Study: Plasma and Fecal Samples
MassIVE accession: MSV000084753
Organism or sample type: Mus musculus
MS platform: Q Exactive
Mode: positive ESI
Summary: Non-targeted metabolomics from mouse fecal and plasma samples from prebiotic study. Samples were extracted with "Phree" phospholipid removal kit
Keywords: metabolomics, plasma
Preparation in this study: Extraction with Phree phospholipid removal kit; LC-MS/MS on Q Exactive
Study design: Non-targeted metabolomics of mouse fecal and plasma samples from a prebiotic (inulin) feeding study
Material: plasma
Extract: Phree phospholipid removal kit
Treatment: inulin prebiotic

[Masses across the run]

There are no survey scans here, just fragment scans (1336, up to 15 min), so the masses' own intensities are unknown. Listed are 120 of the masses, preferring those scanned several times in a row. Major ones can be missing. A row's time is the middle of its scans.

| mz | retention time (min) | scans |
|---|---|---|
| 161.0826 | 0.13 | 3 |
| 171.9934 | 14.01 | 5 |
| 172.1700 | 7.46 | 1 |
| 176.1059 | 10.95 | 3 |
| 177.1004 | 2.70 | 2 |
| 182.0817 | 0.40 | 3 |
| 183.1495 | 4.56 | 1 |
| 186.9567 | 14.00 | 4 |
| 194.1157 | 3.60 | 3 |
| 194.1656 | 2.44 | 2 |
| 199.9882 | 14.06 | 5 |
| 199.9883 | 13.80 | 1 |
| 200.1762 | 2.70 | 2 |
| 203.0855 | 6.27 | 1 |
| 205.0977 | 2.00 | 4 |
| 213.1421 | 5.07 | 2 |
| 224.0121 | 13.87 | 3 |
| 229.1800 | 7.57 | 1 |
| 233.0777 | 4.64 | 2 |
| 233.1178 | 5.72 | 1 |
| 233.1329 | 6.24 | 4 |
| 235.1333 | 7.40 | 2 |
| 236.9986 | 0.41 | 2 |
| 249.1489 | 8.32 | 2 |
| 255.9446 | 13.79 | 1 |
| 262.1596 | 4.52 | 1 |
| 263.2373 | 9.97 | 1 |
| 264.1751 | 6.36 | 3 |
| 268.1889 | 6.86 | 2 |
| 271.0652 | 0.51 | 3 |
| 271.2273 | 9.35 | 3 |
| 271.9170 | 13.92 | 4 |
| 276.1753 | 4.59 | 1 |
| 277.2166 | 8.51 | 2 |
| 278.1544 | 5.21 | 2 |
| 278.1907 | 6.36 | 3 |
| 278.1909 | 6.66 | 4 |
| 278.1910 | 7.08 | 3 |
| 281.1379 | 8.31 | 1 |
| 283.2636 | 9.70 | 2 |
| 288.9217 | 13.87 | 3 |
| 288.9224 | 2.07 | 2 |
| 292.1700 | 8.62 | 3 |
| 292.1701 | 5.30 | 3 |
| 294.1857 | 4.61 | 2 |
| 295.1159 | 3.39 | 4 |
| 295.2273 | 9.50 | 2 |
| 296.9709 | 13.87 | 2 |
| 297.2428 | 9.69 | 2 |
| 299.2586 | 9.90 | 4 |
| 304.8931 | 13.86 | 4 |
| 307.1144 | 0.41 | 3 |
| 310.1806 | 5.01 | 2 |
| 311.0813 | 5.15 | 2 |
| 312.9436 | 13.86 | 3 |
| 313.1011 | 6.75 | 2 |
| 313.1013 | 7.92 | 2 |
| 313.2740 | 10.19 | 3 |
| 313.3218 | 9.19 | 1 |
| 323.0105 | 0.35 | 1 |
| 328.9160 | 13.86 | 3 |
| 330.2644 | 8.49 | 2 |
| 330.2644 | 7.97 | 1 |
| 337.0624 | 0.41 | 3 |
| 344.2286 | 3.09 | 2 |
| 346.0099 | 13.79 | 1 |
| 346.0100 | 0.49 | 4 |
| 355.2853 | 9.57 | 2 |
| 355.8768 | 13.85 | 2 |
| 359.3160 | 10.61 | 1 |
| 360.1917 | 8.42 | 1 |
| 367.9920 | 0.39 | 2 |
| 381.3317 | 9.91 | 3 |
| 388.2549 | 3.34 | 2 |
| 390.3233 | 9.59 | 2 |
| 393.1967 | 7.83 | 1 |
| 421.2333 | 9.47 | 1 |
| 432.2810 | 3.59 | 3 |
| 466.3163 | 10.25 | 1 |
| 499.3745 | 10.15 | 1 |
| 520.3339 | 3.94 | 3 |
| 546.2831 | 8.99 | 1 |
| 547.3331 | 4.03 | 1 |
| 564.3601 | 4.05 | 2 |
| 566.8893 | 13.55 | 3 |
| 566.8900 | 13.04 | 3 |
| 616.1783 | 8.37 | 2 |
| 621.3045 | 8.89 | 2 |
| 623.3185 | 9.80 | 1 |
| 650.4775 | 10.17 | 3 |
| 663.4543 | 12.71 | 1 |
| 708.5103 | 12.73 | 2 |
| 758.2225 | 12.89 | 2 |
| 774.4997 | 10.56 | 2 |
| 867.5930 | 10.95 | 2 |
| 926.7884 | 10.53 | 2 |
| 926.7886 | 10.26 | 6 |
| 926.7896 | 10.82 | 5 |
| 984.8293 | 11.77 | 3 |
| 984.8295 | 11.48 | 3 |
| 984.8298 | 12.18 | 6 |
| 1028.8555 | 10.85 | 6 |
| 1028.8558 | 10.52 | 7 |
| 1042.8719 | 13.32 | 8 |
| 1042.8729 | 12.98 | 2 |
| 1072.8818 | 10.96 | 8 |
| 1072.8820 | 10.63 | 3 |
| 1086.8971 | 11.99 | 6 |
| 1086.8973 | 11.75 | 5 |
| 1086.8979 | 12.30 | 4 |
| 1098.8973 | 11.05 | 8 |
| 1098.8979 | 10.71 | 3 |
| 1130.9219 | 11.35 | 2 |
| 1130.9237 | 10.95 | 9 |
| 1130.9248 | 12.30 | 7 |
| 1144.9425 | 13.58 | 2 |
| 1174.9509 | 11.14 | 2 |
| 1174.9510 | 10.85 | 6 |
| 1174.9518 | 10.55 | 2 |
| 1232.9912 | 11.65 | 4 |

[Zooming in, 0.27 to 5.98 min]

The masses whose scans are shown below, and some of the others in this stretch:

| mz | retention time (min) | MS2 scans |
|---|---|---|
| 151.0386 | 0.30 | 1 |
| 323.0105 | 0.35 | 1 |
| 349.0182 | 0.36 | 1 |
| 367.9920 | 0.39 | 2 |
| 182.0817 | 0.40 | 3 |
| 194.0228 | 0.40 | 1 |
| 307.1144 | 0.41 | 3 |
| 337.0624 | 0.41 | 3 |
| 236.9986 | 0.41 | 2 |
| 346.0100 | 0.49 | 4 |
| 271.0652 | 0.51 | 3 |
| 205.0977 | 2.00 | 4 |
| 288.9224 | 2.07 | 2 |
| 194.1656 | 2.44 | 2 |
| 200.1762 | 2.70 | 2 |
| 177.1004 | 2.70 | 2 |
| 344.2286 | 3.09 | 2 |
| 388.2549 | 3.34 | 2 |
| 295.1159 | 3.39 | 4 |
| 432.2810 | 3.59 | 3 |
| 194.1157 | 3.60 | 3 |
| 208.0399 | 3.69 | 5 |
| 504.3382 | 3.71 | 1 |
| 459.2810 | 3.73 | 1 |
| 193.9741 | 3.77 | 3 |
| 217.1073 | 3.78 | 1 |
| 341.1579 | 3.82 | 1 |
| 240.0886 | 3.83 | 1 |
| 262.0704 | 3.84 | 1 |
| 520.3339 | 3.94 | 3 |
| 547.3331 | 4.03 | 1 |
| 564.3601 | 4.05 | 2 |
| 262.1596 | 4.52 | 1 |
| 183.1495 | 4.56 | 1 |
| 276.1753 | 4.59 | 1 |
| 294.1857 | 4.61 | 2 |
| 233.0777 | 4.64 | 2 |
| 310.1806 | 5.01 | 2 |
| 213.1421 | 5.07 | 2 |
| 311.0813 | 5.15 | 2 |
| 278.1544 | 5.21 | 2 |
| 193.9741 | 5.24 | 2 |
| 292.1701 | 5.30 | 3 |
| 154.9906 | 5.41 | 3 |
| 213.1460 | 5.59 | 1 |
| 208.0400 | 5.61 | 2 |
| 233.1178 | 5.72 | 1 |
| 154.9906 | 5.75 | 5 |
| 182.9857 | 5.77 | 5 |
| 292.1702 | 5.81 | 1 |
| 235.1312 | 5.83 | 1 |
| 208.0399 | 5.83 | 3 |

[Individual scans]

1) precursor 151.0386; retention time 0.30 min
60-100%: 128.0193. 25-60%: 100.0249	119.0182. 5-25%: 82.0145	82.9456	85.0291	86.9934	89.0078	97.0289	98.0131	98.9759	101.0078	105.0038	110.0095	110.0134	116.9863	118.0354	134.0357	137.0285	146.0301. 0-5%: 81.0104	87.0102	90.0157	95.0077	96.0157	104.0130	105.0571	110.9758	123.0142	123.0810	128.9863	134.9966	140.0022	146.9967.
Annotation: Ion formula C8H7O3+; adduct and structure open. May be an in-source fragment. Much of the strong signal is not assigned to this ion.

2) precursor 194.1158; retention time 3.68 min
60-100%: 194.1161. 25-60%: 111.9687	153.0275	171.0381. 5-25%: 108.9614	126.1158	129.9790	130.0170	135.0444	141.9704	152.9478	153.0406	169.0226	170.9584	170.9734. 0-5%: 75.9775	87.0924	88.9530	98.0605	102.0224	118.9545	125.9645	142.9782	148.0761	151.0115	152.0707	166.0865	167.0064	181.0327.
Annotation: Ion formula probably C9H17NNaO2+. Another ion of the same compound would help confirm this. Much of the strong signal is not assigned to this ion.

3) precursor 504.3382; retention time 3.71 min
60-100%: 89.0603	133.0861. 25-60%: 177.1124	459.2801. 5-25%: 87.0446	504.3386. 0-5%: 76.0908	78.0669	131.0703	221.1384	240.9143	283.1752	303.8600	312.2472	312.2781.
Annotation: [M+NH4]+ of C22H46O11; best candidate, uncertain: CCOCCOCCOCCOCCOCCOCCOCCOCCOCCOCCO. Likely class: Organooxygen compounds.
Fragment ions:
  87.0446: C4H7O2+
  89.0603: C4H9O2+
  133.0861: C6H13O3+
  177.1124: C8H17O4+
  221.1384: C10H21O5+
  459.2801: C20H43O11+ (loss of C2H7N)
  504.3386: C22H50NO11+ precursor
Chance of each structure for C22H46O11 [M+NH4]+:
  64% CCOCCOCCOCCOCCOCCOCCOCCOCCOCCOCCO
  3% OCCOCCOCCOCCOCCCCOCCOCCOCCOCCOCCO
  33% not listed

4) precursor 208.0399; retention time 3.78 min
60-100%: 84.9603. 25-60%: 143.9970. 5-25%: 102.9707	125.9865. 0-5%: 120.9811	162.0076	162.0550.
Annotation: Reads as calcium adduct ion (CaC7H10N3O2+).

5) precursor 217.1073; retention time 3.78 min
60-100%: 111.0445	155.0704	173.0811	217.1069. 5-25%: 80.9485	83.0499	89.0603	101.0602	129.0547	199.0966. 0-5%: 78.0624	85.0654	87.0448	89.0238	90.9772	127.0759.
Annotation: [M+H]+ of C10H16O5; best candidate, uncertain: Lactone G (AA-DEG), O=C1CCCCC(=O)OCCOCCO1.
Fragment ions:
  83.0499: C5H7O+ (loss of C5H10O4)
  89.0603: C4H9O2+ (loss of C6H8O3)
  101.0602: C5H9O2+ (loss of C5H8O3)
  111.0445: C6H7O2+ (loss of C4H10O3)
  127.0759: C7H11O2+ (loss of C3H6O3)
  129.0547: C6H9O3+ (loss of C4H8O2)
  155.0704: C8H11O3+ (loss of C2H6O2)
  173.0811: C8H13O4+ (loss of C2H4O)
  199.0966: C10H15O4+ (loss of H2O)
  217.1069: C10H17O5+ precursor
Chance of each structure for C10H16O5 [M+H]+:
  62% Lactone G (AA-DEG), O=C1CCCCC(=O)OCCOCCO1
  38% not listed

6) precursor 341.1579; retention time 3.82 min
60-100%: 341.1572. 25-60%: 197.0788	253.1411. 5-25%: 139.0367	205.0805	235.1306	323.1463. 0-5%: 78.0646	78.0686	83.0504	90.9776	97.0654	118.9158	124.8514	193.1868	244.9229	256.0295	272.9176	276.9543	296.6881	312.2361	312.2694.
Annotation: Ion formula probably C15H26NaO7+. Another ion of the same compound would help confirm this.
Fragment ions:
  97.0654: C6H9O+
  139.0367: C5H8NaO3+
  197.0788: C8H14NaO4+ (loss of C7H12O3)
  235.1306: C12H20NaO3+ (loss of C3H6O4)
  253.1411: C12H22NaO4+ (loss of C3H4O3)
  323.1463: C15H24NaO6+ (loss of H2O)
  341.1572: C15H26NaO7+ precursor

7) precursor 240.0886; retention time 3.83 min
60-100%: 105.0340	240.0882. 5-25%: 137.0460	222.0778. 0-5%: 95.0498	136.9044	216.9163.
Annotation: [M+H]+ of C12H9N5O, probably N-(7H-purin-6-yl)benzamide, O=C(Nc1ncnc2nc[nH]c12)c1ccccc1.
Fragment ions:
  105.0340: C7H5O+ benzoyl
  137.0460: C5H5N4O+ (loss of C7H5N)
  222.0778: C12H8N5+ (loss of H2O)
  240.0882: C12H10N5O+ precursor
Chance of each structure for C12H9N5O [M+H]+:
  71% N-(7H-purin-6-yl)benzamide, O=C(Nc1ncnc2nc[nH]c12)c1ccccc1
  29% not listed

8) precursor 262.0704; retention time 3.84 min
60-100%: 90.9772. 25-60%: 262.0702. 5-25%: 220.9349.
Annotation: Elutes with scan 7, and the two masses fit one molecule, C12H9N5O, as [M+H]+ there and [M+Na]+ here. That would make the ion C12H9N5NaO+.

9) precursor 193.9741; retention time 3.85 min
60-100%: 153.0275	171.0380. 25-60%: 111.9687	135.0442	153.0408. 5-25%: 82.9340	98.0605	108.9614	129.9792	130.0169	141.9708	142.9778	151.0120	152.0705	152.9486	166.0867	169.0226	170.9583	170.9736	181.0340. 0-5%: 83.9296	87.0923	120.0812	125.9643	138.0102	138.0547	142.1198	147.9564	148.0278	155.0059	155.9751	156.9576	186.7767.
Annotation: Unassigned.

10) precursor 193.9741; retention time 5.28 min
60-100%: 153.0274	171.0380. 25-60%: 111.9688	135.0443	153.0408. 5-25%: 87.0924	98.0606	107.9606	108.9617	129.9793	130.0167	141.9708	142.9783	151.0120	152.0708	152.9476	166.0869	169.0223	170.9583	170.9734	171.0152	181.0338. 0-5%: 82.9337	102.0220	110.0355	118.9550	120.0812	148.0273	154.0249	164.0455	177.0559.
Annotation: No annotation.

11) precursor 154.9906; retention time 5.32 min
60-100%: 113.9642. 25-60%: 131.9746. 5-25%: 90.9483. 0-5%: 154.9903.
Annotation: Likely inorganic or metal-containing ion.

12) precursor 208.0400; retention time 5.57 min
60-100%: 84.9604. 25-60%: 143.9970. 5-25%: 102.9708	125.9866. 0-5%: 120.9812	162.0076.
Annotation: Reads as calcium adduct ion (CaC7H10N3O2+).

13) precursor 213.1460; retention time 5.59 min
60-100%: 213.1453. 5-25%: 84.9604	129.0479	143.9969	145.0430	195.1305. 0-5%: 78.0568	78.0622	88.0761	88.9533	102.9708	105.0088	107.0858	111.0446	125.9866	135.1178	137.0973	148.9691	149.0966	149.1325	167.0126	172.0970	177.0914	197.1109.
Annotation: Unassigned.

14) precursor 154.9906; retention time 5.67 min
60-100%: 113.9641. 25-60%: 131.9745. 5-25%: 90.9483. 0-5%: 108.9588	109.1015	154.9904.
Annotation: Likely inorganic or metal-containing ion.

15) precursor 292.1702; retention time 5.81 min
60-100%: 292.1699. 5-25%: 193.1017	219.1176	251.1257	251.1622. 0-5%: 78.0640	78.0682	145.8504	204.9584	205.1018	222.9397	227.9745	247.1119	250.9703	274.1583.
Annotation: Ion formula C20H22NO+; adduct and structure open.

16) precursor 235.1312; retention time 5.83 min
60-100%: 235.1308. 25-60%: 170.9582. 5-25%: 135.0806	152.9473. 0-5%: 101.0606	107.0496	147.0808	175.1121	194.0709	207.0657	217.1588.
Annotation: Ion formula C12H20NaO3+; adduct and structure open. Another ion of the same compound would help confirm this.

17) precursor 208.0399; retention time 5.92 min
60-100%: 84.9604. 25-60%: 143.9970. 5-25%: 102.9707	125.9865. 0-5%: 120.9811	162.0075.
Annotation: Reads as calcium adduct ion (CaC7H10N3O2+).

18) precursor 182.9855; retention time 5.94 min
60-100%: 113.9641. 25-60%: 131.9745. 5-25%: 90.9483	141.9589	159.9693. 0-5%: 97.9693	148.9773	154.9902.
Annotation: Likely inorganic or metal-containing ion.

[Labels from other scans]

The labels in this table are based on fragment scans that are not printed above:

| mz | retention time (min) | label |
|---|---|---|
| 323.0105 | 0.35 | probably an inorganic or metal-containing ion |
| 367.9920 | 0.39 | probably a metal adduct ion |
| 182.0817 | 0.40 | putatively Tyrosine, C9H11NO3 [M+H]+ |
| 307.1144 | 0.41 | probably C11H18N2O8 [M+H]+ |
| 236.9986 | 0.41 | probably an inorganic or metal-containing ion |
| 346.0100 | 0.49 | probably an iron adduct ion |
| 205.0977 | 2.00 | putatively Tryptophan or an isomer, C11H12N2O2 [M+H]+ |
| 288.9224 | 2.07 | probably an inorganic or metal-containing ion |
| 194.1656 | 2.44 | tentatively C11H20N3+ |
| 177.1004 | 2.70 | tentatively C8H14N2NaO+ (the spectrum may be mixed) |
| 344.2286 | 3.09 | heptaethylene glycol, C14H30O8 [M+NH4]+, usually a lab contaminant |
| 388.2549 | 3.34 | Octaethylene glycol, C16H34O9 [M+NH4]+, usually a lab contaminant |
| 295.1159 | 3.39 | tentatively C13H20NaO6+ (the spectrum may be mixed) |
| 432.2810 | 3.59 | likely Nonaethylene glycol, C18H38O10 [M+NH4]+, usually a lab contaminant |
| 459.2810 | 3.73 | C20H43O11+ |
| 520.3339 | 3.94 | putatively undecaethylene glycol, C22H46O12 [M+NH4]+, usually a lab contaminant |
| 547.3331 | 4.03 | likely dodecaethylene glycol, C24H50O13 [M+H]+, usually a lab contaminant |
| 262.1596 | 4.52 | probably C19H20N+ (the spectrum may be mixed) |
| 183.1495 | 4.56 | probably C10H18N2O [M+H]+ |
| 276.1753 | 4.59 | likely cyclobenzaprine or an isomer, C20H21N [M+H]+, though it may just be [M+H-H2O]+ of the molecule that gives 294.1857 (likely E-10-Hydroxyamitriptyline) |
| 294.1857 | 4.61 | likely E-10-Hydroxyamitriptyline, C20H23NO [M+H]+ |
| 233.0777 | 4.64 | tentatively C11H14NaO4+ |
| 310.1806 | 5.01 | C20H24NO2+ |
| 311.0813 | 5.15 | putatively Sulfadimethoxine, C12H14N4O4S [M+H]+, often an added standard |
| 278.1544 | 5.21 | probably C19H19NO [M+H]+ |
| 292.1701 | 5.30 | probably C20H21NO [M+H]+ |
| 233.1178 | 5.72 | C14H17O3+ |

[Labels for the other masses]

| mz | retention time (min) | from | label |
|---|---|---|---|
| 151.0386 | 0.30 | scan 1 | probably C8H7O3+ (the spectrum may be mixed) |
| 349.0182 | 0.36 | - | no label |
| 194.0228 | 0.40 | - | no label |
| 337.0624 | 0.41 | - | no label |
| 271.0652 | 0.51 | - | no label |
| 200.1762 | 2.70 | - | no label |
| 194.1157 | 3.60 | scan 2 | tentatively C9H17NNaO2+ (the spectrum may be mixed) |
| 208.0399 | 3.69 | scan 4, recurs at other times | probably a calcium adduct ion (perhaps background, or a peak's tail) |
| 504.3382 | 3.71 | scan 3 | tentatively CCOCCOCCOCCOCCOCCOCCOCCOCCOCCOCCO, C22H46O11 [M+NH4]+, usually a lab contaminant |
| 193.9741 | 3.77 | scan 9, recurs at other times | no label (perhaps background, or a peak's tail) |
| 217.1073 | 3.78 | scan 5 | tentatively Lactone G (AA-DEG), C10H16O5 [M+H]+, usually a lab contaminant |
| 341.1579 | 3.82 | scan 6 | tentatively C15H26NaO7+ |
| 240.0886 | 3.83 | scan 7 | likely N-(7H-purin-6-yl)benzamide, C12H9N5O [M+H]+ |
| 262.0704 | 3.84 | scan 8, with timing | probably [M+Na]+ of the molecule that gives 240.0886 (likely N-(7H-purin-6-yl)benzamide) |
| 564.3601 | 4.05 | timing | probably [M+NH4]+ of the molecule that gives 547.3331 (likely dodecaethylene glycol), usually a lab contaminant |
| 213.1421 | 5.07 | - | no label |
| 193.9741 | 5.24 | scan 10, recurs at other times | no label (perhaps background, or a peak's tail) |
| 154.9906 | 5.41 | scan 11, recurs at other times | probably an inorganic or metal-containing ion (perhaps background, or a peak's tail) |
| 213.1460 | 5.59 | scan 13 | no label |
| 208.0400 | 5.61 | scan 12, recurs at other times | probably a calcium adduct ion (perhaps background, or a peak's tail) |
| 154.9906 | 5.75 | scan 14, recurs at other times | probably an inorganic or metal-containing ion (perhaps background, or a peak's tail) |
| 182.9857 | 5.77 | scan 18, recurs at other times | probably an inorganic or metal-containing ion (perhaps background, or a peak's tail) |
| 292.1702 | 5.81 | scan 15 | probably C20H22NO+ |
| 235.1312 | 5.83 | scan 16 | probably C12H20NaO3+ |
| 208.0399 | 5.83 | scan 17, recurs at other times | probably a calcium adduct ion (perhaps background, or a peak's tail) |

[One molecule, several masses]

- At 3.83 min, 2 masses probably come from one molecule, likely N-(7H-purin-6-yl)benzamide (C12H9N5O): 240.0886 [M+H]+ and 262.0704 [M+Na]+.
- At 4.03 min, 2 masses probably come from one molecule, likely dodecaethylene glycol (C24H50O13), usually a lab contaminant: 547.3331 [M+H]+ and 564.3601 [M+NH4]+.